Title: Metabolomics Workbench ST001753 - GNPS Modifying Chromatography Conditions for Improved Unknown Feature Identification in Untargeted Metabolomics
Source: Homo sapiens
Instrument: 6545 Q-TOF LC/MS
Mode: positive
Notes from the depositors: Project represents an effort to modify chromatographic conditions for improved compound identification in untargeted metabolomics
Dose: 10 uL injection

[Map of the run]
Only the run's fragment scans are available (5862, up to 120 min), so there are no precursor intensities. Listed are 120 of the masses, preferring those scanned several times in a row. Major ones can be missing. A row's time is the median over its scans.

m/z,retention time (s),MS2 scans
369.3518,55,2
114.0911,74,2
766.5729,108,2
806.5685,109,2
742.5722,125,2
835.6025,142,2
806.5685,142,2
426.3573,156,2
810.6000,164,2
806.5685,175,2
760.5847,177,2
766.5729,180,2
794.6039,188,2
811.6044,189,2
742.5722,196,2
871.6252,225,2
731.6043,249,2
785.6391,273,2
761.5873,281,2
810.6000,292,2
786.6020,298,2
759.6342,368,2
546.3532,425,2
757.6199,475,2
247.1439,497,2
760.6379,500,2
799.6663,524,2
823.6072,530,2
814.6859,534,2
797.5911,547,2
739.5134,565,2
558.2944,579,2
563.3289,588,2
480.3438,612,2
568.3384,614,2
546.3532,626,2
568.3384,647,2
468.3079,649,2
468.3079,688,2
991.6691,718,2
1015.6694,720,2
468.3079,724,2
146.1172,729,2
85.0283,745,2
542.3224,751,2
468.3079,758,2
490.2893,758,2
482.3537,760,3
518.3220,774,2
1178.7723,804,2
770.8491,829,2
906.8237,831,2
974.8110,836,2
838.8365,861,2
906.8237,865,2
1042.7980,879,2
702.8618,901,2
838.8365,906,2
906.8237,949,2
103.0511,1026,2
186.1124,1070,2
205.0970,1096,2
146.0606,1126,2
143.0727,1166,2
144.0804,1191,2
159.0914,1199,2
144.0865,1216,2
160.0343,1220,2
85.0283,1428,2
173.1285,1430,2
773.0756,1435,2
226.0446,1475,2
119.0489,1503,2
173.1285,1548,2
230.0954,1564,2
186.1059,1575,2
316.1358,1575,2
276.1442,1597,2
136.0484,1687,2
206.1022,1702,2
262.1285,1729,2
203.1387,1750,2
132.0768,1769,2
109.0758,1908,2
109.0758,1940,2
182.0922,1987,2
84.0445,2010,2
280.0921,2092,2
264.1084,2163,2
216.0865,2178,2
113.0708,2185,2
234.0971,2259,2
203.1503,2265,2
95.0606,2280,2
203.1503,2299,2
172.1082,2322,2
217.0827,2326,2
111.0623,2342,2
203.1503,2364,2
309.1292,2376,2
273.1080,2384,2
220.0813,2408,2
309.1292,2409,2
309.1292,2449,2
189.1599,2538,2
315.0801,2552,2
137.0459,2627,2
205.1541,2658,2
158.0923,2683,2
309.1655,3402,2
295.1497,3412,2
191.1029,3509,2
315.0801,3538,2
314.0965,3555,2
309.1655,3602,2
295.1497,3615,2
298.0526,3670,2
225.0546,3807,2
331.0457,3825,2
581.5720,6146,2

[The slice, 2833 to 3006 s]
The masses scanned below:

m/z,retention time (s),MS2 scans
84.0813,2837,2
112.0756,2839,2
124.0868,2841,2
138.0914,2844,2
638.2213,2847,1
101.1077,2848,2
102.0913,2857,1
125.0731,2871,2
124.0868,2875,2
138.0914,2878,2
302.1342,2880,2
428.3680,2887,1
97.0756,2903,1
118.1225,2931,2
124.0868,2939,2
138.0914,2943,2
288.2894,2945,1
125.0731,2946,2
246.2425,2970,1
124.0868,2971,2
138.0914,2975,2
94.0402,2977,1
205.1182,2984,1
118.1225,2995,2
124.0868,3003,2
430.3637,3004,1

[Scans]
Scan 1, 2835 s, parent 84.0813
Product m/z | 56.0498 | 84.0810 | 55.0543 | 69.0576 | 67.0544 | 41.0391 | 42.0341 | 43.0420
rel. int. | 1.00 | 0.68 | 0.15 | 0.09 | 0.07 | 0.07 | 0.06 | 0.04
Ion C5H10N+, likely [M+H]+ of C5H9N; structure open. Confidence 0.79.
Fragment ions:
- m/z 41.0391 C3H5+ (C2H5N lost)
- m/z 42.0341 C2H4N+ (C3H6 lost)
- m/z 55.0543 C4H7+ (CH3N lost)
- m/z 56.0498 C3H6N+ (C2H4 lost)
- m/z 67.0544 C5H7+ (NH3 lost)
- m/z 84.0810 precursor

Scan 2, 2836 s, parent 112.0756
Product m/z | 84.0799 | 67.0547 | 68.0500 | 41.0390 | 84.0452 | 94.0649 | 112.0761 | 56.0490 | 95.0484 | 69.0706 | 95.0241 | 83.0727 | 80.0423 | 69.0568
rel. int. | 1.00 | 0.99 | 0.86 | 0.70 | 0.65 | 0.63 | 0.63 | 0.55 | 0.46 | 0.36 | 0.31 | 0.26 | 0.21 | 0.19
Ion formula C6H10NO+; adduct and structure open. Confidence 1.00.
Chance of each structure:
- 2,3,4,5-tetrahydropyridine-6-carbaldehyde, O=CC1=NCCCC1 as [M+H]+, p=0.13
- cycloleucine, NC1(C(=O)O)CCCC1 as [M+H-H2O]+, p=0.05
- 2,3,4,5-tetrahydropyridine-5-carbaldehyde, O=CC1C=NCCC1 as [M+H]+, p=0.05
- not listed, p=0.77
Fragment ions:
- m/z 41.0390 C3H5+ (C3H5NO lost)
- m/z 56.0490 C3H6N+ (C3H4O lost)
- m/z 67.0547 C5H7+ (CH3NO lost)
- m/z 68.0500 C4H6N+ (C2H4O lost)
- m/z 69.0706 C5H9+ (HNCO lost)
- m/z 84.0452 C4H6NO+ (C2H4 lost)
- m/z 84.0799 C5H10N+ (CO lost)
- m/z 94.0649 C6H8N+ (H2O lost)
- m/z 95.0484 C6H7O+ (NH3 lost)
- m/z 112.0761 precursor

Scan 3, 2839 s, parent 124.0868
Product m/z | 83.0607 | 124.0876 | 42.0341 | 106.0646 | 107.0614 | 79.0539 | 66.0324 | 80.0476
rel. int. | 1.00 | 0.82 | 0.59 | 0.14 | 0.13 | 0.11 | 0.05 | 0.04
Ion formula C6H10N3+; adduct and structure open. Confidence 1.00.
Fragment ions:
- m/z 42.0341 C2H4N+ (C4H6N2 lost)
- m/z 83.0607 C4H7N2+ (C2H3N lost)
- m/z 124.0876 precursor

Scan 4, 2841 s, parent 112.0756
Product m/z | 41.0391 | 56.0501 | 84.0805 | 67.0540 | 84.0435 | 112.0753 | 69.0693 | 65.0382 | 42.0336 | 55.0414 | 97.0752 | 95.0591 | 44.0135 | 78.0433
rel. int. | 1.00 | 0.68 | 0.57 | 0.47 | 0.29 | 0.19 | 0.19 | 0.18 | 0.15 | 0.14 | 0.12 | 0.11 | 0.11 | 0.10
Ion C6H10NO+, likely [M+H]+ of C6H9NO; structure open. Confidence 0.93.
Chance of each structure for C6H9NO [M+H]+:
- 2,3,4,5-tetrahydropyridine-6-carbaldehyde, O=CC1=NCCCC1, p=0.32
- 1,2,3,4-tetrahydropyridine-5-carbaldehyde, O=CC1=CNCCC1, p=0.08
- not listed, p=0.60
Fragment ions:
- m/z 41.0391 C3H5+ (C3H5NO lost)
- m/z 42.0336 C2H4N+ (C4H6O lost)
- m/z 44.0135 CH2NO+ (C5H8 lost)
- m/z 56.0501 C3H6N+ (C3H4O lost)
- m/z 65.0382 C5H5+ (CH5NO lost)
- m/z 67.0540 C5H7+ (CH3NO lost)
- m/z 69.0693 C5H9+ (HNCO lost)
- m/z 84.0435 C4H6NO+ (C2H4 lost)
- m/z 84.0805 C5H10N+ (CO lost)
- m/z 112.0753 precursor

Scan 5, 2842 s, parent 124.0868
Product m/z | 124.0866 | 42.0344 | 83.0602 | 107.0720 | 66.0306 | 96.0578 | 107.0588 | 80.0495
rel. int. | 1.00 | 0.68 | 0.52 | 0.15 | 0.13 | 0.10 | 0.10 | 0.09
Ion formula C6H10N3+; adduct and structure open. Confidence 1.00.
Fragment ions:
- m/z 42.0344 C2H4N+ (C4H6N2 lost)
- m/z 80.0495 C5H6N+ (CH4N2 lost)
- m/z 83.0602 C4H7N2+ (C2H3N lost)
- m/z 124.0866 precursor

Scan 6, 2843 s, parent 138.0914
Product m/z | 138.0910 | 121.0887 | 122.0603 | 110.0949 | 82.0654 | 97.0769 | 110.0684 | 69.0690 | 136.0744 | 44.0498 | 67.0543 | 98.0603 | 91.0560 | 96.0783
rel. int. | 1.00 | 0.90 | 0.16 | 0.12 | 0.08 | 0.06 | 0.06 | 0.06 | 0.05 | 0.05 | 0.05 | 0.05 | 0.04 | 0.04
Ion formula C8H12NO+; adduct and structure open. Confidence 0.99.
Chance of each structure for C8H12NO [M]+:
- 1-hydroxy-3,4,5-trimethylpyridin-1-ium, Cc1c[n+](O)cc(C)c1C, p=0.17
- 1-hydroxy-2,4,5-trimethylpyridin-1-ium, Cc1cc(C)[n+](O)cc1C, p=0.08
- 1-hydroxy-2,4,6-trimethylpyridin-1-ium, Cc1cc(C)[n+](O)c(C)c1, p=0.04
- not listed, p=0.71
Fragment ions:
- m/z 44.0498 C2H6N+ (C6H6O lost)
- m/z 67.0543 C5H7+ (C3H5NO lost)
- m/z 69.0690 C5H9+ (C3H3NO lost)
- m/z 82.0654 C5H8N+ (C3H4O lost)
- m/z 98.0603 C5H8NO+ (C3H4 lost)
- m/z 121.0887 C8H11N+•
- m/z 122.0603 C7H8NO+ (CH4 lost)
- m/z 138.0910 precursor

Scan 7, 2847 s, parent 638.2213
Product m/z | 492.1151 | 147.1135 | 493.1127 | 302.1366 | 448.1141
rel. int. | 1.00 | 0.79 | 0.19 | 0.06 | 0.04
Ranked ion formulas (unconfirmed): C32H41NNaO7S2+ 0.08.

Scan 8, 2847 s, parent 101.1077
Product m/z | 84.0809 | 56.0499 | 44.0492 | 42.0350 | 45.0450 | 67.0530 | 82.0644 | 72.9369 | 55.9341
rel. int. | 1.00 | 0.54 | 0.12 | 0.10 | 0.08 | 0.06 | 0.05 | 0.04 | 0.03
Ion C5H13N2+, likely [M+H]+ of C5H12N2; structure open. Confidence 0.95.
Chance of each structure for C5H12N2 [M+H]+:
- piperidin-3-amine, NC1CCCNC1, p=0.12
- piperidin-4-amine, NC1CCNCC1, p=0.12
- NCC1CCCN1, p=0.11
- not listed, p=0.65
Fragment ions:
- m/z 44.0492 C2H6N+ (C3H7N lost)
- m/z 56.0499 C3H6N+ (C2H7N lost)
- m/z 84.0809 C5H10N+ (NH3 lost)

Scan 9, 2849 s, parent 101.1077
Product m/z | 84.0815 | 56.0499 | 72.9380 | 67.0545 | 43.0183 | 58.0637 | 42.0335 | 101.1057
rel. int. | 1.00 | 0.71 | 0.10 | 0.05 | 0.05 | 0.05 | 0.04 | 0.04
Ion formula probably C5H13N2+. Another ion of the same compound would help confirm this. Confidence 0.57.
Fragment ions:
- m/z 56.0499 C3H6N+ (C2H7N lost)
- m/z 84.0815 C5H10N+ (NH3 lost)

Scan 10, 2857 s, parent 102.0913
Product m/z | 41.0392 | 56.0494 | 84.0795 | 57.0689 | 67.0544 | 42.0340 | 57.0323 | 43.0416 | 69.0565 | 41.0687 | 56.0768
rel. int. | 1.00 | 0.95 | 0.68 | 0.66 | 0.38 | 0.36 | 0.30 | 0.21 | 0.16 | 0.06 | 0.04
Ion formula C5H12NO+; adduct and structure open. Confidence 1.00.
Fragment ions:
- m/z 41.0392 C3H5+ (C2H7NO lost)
- m/z 42.0340 C2H4N+ (C3H8O lost)
- m/z 56.0494 C3H6N+ (C2H6O lost)
- m/z 57.0689 C4H9+ (CH3NO lost)
- m/z 67.0544 C5H7+ (H2O + NH3 lost)

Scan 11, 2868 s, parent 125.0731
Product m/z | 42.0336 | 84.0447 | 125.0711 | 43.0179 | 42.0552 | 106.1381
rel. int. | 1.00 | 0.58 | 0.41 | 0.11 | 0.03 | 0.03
Ion formula C6H9N2O+; adduct and structure open. Confidence 0.91.
Fragment ions:
- m/z 42.0336 C2H4N+ (C4H5NO lost)
- m/z 43.0179 C2H3O+ (C4H6N2 lost)
- m/z 84.0447 C4H6NO+ (C2H3N lost)
- m/z 125.0711 precursor

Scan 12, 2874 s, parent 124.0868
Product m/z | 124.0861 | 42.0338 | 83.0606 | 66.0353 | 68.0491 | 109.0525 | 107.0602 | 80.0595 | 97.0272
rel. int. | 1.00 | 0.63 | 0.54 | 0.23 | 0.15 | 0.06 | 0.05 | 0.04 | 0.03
Ion formula C6H10N3+; adduct and structure open. Confidence 0.98.
Fragment ions:
- m/z 42.0338 C2H4N+ (C4H6N2 lost)
- m/z 68.0491 C4H6N+ (C2H4N2 lost)
- m/z 83.0606 C4H7N2+ (C2H3N lost)
- m/z 107.0602 C6H7N2+ (NH3 lost)
- m/z 124.0861 precursor

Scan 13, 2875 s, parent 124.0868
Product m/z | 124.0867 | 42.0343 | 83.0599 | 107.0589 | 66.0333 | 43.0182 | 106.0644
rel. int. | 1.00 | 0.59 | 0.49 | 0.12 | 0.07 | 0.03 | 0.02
Ion formula C6H10N3+; adduct and structure open. Confidence 1.00.
Fragment ions:
- m/z 42.0343 C2H4N+ (C4H6N2 lost)
- m/z 66.0333 C4H4N+ (C2H6N2 lost)
- m/z 83.0599 C4H7N2+ (C2H3N lost)
- m/z 124.0867 precursor

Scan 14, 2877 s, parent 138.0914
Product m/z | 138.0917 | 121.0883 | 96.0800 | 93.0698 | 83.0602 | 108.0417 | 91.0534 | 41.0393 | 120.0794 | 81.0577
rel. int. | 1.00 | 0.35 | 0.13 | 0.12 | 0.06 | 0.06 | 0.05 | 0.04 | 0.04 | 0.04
Ion formula C8H12NO+; adduct and structure open. Confidence 1.00.
Chance of each structure:
- 2,4,5-trimethyl-1-oxidopyridin-1-ium, Cc1cc(C)[n+]([O-])cc1C as [M+H]+, p=0.05
- 1-hydroxy-2,3,4-trimethylpyridin-1-ium, Cc1cc[n+](O)c(C)c1C as [M]+, p=0.05
- 2,4,6-Trimethylpyridine 1-oxide, Cc1cc(C)[n+]([O-])c(C)c1 as [M+H]+, p=0.04
- not listed, p=0.86
Fragment ions:
- m/z 41.0393 C3H5+ (C5H7NO lost)
- m/z 91.0534 C7H7+ (CH5NO lost)
- m/z 93.0698 C7H9+ (CH3NO lost)
- m/z 96.0800 C6H10N+ (C2H2O lost)
- m/z 121.0883 C8H11N+•
- m/z 138.0917 precursor

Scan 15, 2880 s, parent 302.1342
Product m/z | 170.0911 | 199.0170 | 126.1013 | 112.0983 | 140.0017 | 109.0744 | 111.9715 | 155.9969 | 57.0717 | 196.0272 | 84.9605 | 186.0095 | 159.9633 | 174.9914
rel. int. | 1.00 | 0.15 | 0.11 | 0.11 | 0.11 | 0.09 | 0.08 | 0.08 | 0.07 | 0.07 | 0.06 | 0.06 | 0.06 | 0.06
Ion formula probably C12H20N3O6+. This scan alone may not settle the call.

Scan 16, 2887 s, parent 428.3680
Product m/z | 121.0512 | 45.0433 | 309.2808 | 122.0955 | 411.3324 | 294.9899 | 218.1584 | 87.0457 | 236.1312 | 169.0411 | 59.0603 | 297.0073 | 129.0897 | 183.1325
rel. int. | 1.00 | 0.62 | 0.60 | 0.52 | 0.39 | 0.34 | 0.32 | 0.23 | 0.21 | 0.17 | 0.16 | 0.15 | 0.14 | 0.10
Small ions: 122.0955 C8H12N+, 59.0603 C2H7N2+.

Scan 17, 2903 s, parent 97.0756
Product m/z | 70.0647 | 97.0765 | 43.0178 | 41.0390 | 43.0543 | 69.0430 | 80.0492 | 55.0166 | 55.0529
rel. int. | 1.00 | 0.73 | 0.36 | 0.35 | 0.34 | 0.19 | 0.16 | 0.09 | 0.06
Precursor loses NH3 to 80.0492, HCN to 70.0647. Small ions: 80.0492 C5H6N+, 70.0647 C4H8N+, 43.0543 C3H7+, 41.0390 C3H5+.

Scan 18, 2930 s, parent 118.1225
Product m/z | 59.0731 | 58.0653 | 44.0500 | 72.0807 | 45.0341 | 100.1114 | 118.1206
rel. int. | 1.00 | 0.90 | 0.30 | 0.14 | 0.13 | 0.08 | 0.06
Ion formula C6H16NO+; adduct and structure open. Confidence 1.00. Likely class: Organonitrogen compounds.
Fragment ions:
- m/z 44.0500 C2H6N+ (C4H10O lost)
- m/z 45.0341 C2H5O+ (C4H11N lost)
- m/z 58.0653 C3H8N+ (C3H8O lost)
- m/z 72.0807 C4H10N+ (C2H6O lost)
- m/z 100.1114 C6H14N+ (H2O lost)

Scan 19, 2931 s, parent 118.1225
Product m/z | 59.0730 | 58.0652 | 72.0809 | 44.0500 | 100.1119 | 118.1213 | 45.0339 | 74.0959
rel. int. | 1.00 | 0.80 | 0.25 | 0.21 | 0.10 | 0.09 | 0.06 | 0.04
Ion formula C6H16NO+; adduct and structure open. Confidence 1.00. Likely class: Organonitrogen compounds.
Fragment ions:
- m/z 44.0500 C2H6N+ (C4H10O lost)
- m/z 45.0339 C2H5O+ (C4H11N lost)
- m/z 58.0652 C3H8N+ (C3H8O lost)
- m/z 72.0809 C4H10N+ (C2H6O lost)
- m/z 74.0959 C4H12N+ (C2H4O lost)
- m/z 100.1119 C6H14N+ (H2O lost)
- m/z 118.1213 precursor

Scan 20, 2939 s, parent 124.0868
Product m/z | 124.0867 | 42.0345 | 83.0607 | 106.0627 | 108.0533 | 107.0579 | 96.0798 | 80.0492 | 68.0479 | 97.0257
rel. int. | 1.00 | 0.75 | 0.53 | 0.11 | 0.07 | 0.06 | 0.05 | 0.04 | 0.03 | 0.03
Ion formula C6H10N3+; adduct and structure open. Confidence 1.00.
Fragment ions:
- m/z 42.0345 C2H4N+ (C4H6N2 lost)
- m/z 80.0492 C5H6N+ (CH4N2 lost)
- m/z 83.0607 C4H7N2+ (C2H3N lost)
- m/z 124.0867 precursor

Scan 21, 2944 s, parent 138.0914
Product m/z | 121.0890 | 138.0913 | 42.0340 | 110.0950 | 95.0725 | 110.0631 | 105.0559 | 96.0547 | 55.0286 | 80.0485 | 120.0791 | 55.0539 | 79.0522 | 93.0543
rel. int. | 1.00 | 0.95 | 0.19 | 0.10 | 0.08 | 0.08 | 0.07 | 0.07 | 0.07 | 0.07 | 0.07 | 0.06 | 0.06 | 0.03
Ion formula probably C8H12NO+. The call may need more than this one scan. Confidence 0.84.
Chance of each structure:
- 2,4,6-Trimethylpyridine 1-oxide, Cc1cc(C)[n+]([O-])c(C)c1 as [M+H]+, p=0.06
- 1-hydroxy-2,4,5-trimethylpyridin-1-ium, Cc1cc(C)[n+](O)cc1C as [M]+, p=0.03
- 1-hydroxy-2,3,6-trimethylpyridin-1-ium, Cc1ccc(C)[n+](O)c1C as [M]+, p=0.03
- not listed, p=0.88
Fragment ions:
- m/z 42.0340 C2H4N+ (C6H8O lost)
- m/z 55.0539 C4H7+ (C4H5NO lost)
- m/z 80.0485 C5H6N+ (C3H6O lost)
- m/z 121.0890 C8H11N+•
- m/z 138.0913 precursor

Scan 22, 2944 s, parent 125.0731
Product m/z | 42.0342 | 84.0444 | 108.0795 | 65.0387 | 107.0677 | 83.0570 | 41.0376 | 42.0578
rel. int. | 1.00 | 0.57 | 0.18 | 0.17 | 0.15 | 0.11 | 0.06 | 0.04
Ion formula C6H9N2O+; adduct and structure open. Confidence 0.91.
Fragment ions:
- m/z 41.0376 C3H5+ (C3H4N2O lost)
- m/z 42.0342 C2H4N+ (C4H5NO lost)
- m/z 65.0387 C5H5+ (CH4N2O lost)
- m/z 84.0444 C4H6NO+ (C2H3N lost)

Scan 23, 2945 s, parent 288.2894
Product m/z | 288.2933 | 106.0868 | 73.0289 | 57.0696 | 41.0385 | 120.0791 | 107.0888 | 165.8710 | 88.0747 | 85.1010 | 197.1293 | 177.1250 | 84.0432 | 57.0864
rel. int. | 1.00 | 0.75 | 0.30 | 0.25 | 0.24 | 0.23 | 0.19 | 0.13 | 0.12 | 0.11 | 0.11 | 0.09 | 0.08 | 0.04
Ranked ion formulas (unconfirmed): C17H38NO2+ 0.52. Top candidate: [M+H]+ of C17H37NO2. If C17H38NO2+: assigned ions: 106.0868 C4H12NO2+, 88.0747 C4H10NO+, 85.1010 C6H13+, 73.0289 C3H5O2+, 57.0696 C4H9+, 41.0385 C3H5+.

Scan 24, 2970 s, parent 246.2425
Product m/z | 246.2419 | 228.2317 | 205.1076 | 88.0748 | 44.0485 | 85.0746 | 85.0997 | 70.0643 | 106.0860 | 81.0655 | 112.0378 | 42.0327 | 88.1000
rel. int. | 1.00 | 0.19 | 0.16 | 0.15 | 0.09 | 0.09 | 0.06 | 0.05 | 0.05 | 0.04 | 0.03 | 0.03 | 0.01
Ion formula C14H32NO2+; adduct and structure open. Confidence 0.96.
Fragment ions:
- m/z 44.0485 C2H6N+
- m/z 70.0643 C4H8N+
- m/z 88.0748 C4H10NO+ (C10H22O lost)
- m/z 106.0860 C4H12NO2+ (C10H20 lost)
- m/z 228.2317 C14H30NO+ (H2O lost)
- m/z 246.2419 precursor

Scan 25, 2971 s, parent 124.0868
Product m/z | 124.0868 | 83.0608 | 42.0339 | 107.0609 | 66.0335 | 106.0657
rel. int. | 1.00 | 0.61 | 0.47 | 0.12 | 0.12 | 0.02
Ion formula C6H10N3+; adduct and structure open. Confidence 1.00.
Fragment ions:
- m/z 42.0339 C2H4N+ (C4H6N2 lost)
- m/z 66.0335 C4H4N+ (C2H6N2 lost)
- m/z 83.0608 C4H7N2+ (C2H3N lost)
- m/z 107.0609 C6H7N2+ (NH3 lost)
- m/z 124.0868 precursor

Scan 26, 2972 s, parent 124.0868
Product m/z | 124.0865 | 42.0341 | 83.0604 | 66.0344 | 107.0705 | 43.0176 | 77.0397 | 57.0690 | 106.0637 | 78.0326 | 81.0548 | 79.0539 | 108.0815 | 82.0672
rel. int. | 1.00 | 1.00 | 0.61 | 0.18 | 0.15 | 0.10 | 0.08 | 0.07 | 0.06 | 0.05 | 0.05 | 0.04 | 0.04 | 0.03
Ion formula C6H10N3+; adduct and structure open. This scan alone may not settle the call. Confidence 0.97.
Fragment ions:
- m/z 42.0341 C2H4N+ (C4H6N2 lost)
- m/z 57.0690 C4H9+ (C2HN3 lost)
- m/z 66.0344 C4H4N+ (C2H6N2 lost)
- m/z 83.0604 C4H7N2+ (C2H3N lost)
- m/z 124.0865 precursor

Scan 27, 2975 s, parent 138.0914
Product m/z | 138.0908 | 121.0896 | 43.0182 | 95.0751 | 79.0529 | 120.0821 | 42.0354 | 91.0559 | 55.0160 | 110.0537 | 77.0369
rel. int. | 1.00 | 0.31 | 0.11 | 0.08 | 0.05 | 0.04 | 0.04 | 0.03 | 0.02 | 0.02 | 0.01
Ion formula probably C8H12NO+. The call may need more than this one scan.

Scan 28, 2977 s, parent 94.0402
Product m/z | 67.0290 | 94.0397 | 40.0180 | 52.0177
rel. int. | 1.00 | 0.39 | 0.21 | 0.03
Ion C4H4N3+, likely [M+H]+ of C4H3N3; structure open. Confidence 0.99.
Chance of each structure for C4H3N3 [M+H]+:
- 1H-imidazole-5-carbonitrile, N#Cc1cnc[nH]1, p=0.08
- 2-(aminomethylidene)propanedinitrile, N#CC(C#N)=CN, p=0.07
- not listed, p=0.85
Fragment ions:
- m/z 40.0180 C2H2N+ (C2H2N2 lost)
- m/z 67.0290 C3H3N2+ (HCN lost)
- m/z 94.0397 precursor

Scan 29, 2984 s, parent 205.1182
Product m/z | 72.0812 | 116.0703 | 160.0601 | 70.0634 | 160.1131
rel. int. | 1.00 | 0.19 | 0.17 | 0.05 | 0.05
Ion formula probably C8H17N2O4+. Confidence 0.71. Likely class: Carboxylic acids and derivatives.
Fragment ions:
- m/z 72.0812 C4H10N+ (C4H7NO4 lost)
- m/z 116.0703 C5H10NO2+ (C3H7NO2 lost)
- m/z 160.0601 C6H10NO4+ (C2H7N lost)

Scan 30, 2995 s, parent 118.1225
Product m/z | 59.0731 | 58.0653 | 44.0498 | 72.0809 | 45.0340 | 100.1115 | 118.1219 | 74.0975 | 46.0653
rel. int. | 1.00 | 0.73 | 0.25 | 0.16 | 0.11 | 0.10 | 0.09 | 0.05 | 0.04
Ion formula C6H16NO+; adduct and structure open. Confidence 1.00. Likely class: Organonitrogen compounds.
Fragment ions:
- m/z 44.0498 C2H6N+ (C4H10O lost)
- m/z 45.0340 C2H5O+ (C4H11N lost)
- m/z 46.0653 C2H8N+ (C4H8O lost)
- m/z 58.0653 C3H8N+ (C3H8O lost)
- m/z 72.0809 C4H10N+ (C2H6O lost)
- m/z 100.1115 C6H14N+ (H2O lost)
- m/z 118.1219 precursor

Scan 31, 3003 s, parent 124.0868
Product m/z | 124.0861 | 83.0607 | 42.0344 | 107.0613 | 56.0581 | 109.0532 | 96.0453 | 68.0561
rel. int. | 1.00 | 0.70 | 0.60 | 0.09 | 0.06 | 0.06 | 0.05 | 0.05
Ion formula C6H10N3+; adduct and structure open. Confidence 1.00.
Fragment ions:
- m/z 42.0344 C2H4N+ (C4H6N2 lost)
- m/z 83.0607 C4H7N2+ (C2H3N lost)
- m/z 124.0861 precursor

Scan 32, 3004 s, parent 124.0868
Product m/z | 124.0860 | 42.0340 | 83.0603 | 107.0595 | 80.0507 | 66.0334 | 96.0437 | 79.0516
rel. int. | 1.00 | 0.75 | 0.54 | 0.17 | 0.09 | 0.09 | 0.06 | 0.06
Ion formula C6H10N3+; adduct and structure open. Confidence 1.00.
Fragment ions:
- m/z 42.0340 C2H4N+ (C4H6N2 lost)
- m/z 66.0334 C4H4N+ (C2H6N2 lost)
- m/z 83.0603 C4H7N2+ (C2H3N lost)
- m/z 107.0595 C6H7N2+ (NH3 lost)
- m/z 124.0860 precursor

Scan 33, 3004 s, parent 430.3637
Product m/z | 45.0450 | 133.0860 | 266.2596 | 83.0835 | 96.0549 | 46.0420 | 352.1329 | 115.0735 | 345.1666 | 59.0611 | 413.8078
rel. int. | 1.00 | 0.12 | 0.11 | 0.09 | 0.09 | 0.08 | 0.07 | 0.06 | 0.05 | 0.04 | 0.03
Small ions: 133.0860 C6H13O3+, 96.0549 C4H6N3+. Ranked ion formulas (unconfirmed): C23H48N3O4+ 0.49.

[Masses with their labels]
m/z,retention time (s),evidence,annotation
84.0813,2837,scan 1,probably C5H9N [M+H]+
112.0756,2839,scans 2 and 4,probably C6H9NO [M+H]+
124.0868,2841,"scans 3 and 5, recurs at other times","C6H10N3+ (perhaps background, or a peak's tail)"
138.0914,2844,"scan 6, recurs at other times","C8H12NO+ (perhaps background, or a peak's tail)"
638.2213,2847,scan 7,unknown
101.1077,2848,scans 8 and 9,probably C5H12N2 [M+H]+
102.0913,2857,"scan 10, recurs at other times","C5H12NO+ (perhaps background, or a peak's tail)"
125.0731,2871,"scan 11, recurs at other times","C6H9N2O+ (perhaps background, or a peak's tail)"
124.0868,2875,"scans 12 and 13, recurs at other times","C6H10N3+ (perhaps background, or a peak's tail)"
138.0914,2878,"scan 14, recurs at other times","C8H12NO+ (perhaps background, or a peak's tail)"
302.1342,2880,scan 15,tentatively C12H20N3O6+
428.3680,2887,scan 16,unknown
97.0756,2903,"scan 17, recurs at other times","unknown (perhaps background, or a peak's tail)"
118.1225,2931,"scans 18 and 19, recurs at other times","C6H16NO+ (perhaps background, or a peak's tail)"
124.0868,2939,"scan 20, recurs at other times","C6H10N3+ (perhaps background, or a peak's tail)"
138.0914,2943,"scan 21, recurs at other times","tentatively C8H12NO+ (perhaps background, or a peak's tail)"
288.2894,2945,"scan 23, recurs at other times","unknown (perhaps background, or a peak's tail)"
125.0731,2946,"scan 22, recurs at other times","C6H9N2O+ (perhaps background, or a peak's tail)"
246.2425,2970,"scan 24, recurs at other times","C14H32NO2+ (perhaps background, or a peak's tail)"
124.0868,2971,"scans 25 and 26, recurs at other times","C6H10N3+ (perhaps background, or a peak's tail)"
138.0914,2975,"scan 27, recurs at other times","tentatively C8H12NO+ (perhaps background, or a peak's tail)"
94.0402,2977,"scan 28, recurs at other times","probably C4H3N3 [M+H]+ (perhaps background, or a peak's tail)"
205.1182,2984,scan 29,tentatively C8H17N2O4+
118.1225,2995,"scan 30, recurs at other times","C6H16NO+ (perhaps background, or a peak's tail)"
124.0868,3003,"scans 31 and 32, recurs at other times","C6H10N3+ (perhaps background, or a peak's tail)"
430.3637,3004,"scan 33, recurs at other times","unknown (perhaps background, or a peak's tail)"